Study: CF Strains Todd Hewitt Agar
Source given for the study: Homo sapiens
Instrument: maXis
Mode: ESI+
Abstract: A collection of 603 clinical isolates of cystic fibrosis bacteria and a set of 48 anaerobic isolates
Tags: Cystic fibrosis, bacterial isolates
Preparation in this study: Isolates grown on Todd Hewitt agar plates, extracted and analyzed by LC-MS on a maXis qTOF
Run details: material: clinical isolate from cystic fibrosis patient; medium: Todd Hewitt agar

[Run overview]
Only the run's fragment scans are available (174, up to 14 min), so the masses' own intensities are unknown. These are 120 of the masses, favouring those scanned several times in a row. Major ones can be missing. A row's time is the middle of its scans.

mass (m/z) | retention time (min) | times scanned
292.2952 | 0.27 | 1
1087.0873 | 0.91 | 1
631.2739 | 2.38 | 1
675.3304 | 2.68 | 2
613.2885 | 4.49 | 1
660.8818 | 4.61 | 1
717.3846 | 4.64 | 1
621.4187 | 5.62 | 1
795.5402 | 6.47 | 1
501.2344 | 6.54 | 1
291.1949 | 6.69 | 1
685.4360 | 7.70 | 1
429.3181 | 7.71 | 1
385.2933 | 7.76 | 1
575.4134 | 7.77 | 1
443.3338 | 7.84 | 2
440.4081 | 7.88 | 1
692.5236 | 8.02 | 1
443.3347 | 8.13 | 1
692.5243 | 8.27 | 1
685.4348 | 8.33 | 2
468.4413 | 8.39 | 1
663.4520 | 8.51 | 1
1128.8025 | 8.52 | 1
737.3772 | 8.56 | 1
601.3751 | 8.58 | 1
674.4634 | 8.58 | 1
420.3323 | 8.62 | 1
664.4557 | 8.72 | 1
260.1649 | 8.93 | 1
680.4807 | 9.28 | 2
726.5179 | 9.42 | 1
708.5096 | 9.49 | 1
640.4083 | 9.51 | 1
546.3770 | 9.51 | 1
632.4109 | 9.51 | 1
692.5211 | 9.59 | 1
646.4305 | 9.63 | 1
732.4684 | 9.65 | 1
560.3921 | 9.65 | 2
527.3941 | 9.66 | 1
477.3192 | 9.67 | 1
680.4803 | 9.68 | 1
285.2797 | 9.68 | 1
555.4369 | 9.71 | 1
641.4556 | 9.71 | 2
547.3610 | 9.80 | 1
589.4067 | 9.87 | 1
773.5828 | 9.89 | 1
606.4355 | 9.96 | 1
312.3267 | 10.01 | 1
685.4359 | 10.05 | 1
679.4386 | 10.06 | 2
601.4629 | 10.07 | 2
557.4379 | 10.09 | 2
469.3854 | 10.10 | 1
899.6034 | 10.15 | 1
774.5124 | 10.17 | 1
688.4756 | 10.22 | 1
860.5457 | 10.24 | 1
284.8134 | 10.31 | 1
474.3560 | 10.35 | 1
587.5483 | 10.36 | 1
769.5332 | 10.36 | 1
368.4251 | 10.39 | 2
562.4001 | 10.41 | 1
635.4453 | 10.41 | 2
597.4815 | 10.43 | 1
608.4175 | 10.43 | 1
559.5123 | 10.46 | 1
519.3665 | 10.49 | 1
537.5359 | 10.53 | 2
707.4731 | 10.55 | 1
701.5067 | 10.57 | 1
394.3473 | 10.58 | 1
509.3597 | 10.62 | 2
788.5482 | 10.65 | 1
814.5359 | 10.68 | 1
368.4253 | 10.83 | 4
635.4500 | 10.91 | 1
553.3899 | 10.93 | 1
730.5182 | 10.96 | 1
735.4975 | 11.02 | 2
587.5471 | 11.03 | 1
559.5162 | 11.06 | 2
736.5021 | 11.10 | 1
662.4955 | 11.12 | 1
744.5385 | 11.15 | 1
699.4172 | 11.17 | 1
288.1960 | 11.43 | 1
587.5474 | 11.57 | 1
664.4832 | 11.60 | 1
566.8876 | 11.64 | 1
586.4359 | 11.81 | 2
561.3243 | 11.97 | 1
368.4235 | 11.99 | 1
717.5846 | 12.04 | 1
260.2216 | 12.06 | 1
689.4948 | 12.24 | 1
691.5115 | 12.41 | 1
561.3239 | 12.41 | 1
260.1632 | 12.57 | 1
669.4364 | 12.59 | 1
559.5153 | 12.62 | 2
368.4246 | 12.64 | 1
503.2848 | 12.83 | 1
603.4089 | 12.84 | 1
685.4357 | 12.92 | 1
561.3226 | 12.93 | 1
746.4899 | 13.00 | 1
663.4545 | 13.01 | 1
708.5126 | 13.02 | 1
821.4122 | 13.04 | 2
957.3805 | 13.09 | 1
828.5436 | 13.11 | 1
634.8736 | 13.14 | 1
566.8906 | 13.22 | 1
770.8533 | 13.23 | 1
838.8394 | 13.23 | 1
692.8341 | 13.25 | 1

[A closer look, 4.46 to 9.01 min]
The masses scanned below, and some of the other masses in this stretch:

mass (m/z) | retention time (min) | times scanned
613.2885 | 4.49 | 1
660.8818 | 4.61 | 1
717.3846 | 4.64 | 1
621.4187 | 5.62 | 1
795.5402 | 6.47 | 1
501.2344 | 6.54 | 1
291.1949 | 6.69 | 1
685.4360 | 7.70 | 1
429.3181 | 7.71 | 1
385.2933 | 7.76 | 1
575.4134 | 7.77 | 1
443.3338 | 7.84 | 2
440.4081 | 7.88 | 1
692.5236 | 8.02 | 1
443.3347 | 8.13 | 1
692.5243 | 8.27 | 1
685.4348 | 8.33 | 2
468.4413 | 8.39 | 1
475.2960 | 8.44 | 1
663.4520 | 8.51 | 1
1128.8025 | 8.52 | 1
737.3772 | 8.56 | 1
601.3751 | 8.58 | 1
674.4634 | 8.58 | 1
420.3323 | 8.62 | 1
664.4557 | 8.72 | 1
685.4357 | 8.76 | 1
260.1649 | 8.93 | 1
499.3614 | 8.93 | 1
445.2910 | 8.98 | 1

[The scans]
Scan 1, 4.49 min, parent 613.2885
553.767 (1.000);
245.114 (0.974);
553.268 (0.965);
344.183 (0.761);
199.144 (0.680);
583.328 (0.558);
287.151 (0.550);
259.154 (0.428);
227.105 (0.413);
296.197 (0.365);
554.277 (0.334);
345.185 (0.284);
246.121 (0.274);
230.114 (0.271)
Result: Neutral losses: C2H4O2 to 553.268. No confident formula. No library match.

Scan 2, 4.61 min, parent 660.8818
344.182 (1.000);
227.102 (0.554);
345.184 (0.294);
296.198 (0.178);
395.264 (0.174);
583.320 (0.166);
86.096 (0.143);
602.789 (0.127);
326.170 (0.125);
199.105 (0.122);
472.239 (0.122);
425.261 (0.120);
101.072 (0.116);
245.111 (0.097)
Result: Small ions: 101.072 C4H9N2O+, 86.096 C5H12N+. No confident formula. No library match.

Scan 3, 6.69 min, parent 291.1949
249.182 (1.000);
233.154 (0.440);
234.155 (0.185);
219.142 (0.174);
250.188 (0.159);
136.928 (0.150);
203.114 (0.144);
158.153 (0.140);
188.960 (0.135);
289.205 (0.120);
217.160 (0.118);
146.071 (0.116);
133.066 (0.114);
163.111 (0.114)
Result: Ion formula probably C18H27O3+. Some main peaks are unassigned, so the spectrum may be mixed.

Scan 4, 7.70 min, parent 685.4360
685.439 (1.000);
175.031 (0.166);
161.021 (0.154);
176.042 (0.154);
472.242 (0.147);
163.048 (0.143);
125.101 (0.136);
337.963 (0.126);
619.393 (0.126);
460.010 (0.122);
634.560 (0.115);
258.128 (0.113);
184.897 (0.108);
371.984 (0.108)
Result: Ion formula C42H63NaO4P+; adduct and structure open. Another ion of the same compound would help confirm this. Some main peaks are unassigned, so the spectrum may be mixed.

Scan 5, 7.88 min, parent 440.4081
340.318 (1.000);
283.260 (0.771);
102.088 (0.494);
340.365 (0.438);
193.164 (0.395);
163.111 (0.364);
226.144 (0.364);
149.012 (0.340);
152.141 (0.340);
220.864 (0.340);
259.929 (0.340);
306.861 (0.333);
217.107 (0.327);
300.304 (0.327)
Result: Ion formula probably C27H54NO3+. A better scan would help confirm this. Some main peaks are unassigned, so the spectrum may be mixed.

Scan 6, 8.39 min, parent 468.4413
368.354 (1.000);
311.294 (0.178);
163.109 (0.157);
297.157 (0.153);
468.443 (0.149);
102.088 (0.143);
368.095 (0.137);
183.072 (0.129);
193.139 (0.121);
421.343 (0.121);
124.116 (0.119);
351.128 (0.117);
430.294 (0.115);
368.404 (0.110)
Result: Ion formula probably C29H58NO3+.

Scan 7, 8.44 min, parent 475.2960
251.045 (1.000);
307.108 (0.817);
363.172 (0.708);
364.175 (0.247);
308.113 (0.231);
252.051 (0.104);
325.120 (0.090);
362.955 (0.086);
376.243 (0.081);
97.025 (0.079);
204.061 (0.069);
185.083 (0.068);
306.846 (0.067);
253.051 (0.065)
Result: Ion C28H44O4P+, likely [M+H]+ of C28H43O4P; structure open. A better scan would help confirm this. Confidence 0.72.
Annotated peaks: 251.045 C12H12O4P+; 307.108 C16H20O4P+ (loss of C12H24); 363.172 C20H28O4P+ (loss of C8H16)
Possible structures for C28H43O4P [M+H]+ (probability): 0.24 CC(C)(C)CC(C)(C)c1ccc(OP(=O)(O)Oc2ccc(C(C)(C)CC(C)(C)C)cc2)cc1; 0.03 bis(4-octylphenyl) hydrogen phosphate, CCCCCCCCc1ccc(OP(=O)(O)Oc2ccc(CCCCCCCC)cc2)cc1; 0.03 bis(2,4-ditert-butylphenyl) hydrogen phosphate, CC(C)(C)c1ccc(OP(=O)(O)Oc2ccc(C(C)(C)C)cc2C(C)(C)C)c(C(C)(C)C)c1; 0.70 other

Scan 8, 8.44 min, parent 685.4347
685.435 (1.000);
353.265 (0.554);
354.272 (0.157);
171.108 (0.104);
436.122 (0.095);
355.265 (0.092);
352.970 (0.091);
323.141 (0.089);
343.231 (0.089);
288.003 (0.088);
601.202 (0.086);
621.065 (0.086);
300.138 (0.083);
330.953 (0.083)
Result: Ion formula probably C42H63NaO4P+. Another ion of the same compound would help confirm this.

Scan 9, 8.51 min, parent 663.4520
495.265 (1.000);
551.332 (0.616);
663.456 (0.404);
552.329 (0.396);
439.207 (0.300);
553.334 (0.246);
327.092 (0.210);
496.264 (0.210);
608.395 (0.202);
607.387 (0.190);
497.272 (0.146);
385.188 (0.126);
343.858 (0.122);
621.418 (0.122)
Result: Ion C42H64O4P+, likely [M+H]+ of C42H63O4P; structure open.

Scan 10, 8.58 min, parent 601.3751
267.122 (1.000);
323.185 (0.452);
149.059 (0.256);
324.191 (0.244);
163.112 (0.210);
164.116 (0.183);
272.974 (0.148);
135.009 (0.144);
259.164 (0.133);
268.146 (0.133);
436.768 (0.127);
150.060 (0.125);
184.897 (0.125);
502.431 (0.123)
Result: Ion C35H53O8+, likely [M+H]+ of C35H52O8; structure open. A better scan would help confirm this. Confidence 0.72.
Annotated peaks: 149.059 C9H9O2+; 163.112 C11H15O+; 267.122 C14H19O5+; 323.185 C18H27O5+

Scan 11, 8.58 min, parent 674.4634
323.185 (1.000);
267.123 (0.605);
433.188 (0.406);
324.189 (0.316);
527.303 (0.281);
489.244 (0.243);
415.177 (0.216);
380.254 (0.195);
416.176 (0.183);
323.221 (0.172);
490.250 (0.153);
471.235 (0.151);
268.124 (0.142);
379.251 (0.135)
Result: [M+NH4]+ of C39H60O8, probably CC(C)(C)c1cc(CCC(=O)OCC(CO)(CO)COC(=O)CCc2cc(C(C)(C)C)c(O)c(C(C)(C)C)c2)cc(C(C)(C)C)c1O. Confidence 0.74.
Annotated peaks: 267.123 C14H19O5+; 323.185 C18H27O5+; 323.221 C19H31O4+; 489.244 C27H37O8+ (loss of C12H27N)
Possible structures for C39H60O8 [M+NH4]+ (probability): 0.74 CC(C)(C)c1cc(CCC(=O)OCC(CO)(CO)COC(=O)CCc2cc(C(C)(C)C)c(O)c(C(C)(C)C)c2)cc(C(C)(C)C)c1O; 0.26 other

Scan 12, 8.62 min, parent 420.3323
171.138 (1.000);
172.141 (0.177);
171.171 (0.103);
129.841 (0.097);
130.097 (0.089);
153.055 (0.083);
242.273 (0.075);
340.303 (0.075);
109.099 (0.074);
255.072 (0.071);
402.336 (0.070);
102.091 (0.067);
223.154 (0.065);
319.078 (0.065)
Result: Ion formula probably C22H46NO6+. Confidence 0.56.
Annotated peaks: 102.091 C5H12NO+; 153.055 C8H9O3+; 171.138 C10H19O2+; 223.154 C10H23O5+ (loss of C12H23NO)

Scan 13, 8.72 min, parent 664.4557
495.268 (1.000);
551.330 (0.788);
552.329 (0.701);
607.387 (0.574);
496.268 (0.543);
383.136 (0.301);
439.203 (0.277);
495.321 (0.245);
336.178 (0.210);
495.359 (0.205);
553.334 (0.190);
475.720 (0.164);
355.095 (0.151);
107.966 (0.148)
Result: Ion formula probably C42H64O4P+. What was isolated is the M+1 isotope of that ion.

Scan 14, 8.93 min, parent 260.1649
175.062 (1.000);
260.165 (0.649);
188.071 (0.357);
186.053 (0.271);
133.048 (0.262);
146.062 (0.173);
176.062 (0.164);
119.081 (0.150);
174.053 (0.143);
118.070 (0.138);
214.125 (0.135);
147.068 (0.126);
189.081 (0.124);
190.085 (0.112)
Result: Ion formula probably C16H22NO2+. A better scan would help confirm this.

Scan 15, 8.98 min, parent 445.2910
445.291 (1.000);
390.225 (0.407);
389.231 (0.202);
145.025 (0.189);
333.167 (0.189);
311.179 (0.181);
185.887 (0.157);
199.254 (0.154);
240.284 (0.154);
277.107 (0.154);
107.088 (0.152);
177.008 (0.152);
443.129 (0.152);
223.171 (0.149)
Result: Ion formula probably C25H42NaO5+. Another ion of the same compound would help confirm this.

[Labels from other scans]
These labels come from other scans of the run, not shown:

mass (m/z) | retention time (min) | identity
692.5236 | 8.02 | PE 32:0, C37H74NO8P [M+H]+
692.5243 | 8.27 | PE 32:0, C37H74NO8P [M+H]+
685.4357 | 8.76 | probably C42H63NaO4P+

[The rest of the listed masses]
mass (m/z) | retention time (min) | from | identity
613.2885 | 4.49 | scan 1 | not assigned
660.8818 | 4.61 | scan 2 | not assigned
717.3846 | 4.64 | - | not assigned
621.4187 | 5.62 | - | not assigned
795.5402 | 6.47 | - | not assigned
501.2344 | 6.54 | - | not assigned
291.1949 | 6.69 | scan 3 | tentatively C18H27O3+ (the spectrum may be mixed)
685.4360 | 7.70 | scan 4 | probably C42H63NaO4P+ (the spectrum may be mixed)
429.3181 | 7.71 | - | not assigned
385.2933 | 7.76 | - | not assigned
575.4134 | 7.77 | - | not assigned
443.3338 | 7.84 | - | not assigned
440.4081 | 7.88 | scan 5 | tentatively C27H54NO3+ (the spectrum may be mixed)
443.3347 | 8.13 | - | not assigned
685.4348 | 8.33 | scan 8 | tentatively C42H63NaO4P+
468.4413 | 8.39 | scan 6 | tentatively C29H58NO3+
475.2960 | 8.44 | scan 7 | probably C28H43O4P [M+H]+
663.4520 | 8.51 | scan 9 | probably C42H63O4P [M+H]+
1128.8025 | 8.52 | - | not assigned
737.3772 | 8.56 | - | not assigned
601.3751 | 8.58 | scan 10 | probably C35H52O8 [M+H]+
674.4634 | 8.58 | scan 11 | likely CC(C)(C)c1cc(CCC(=O)OCC(CO)(CO)COC(=O)CCc2cc(C(C)(C)C)c(O)c(C(C)(C)C)c2)cc(C(C)(C)C)c1O, C39H60O8 [M+NH4]+, usually a lab contaminant
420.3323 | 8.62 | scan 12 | tentatively C22H46NO6+
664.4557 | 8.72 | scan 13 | perhaps an isotope peak of C42H64O4P+
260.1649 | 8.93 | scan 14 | tentatively C16H22NO2+
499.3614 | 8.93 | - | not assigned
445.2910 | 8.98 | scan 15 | tentatively C25H42NaO5+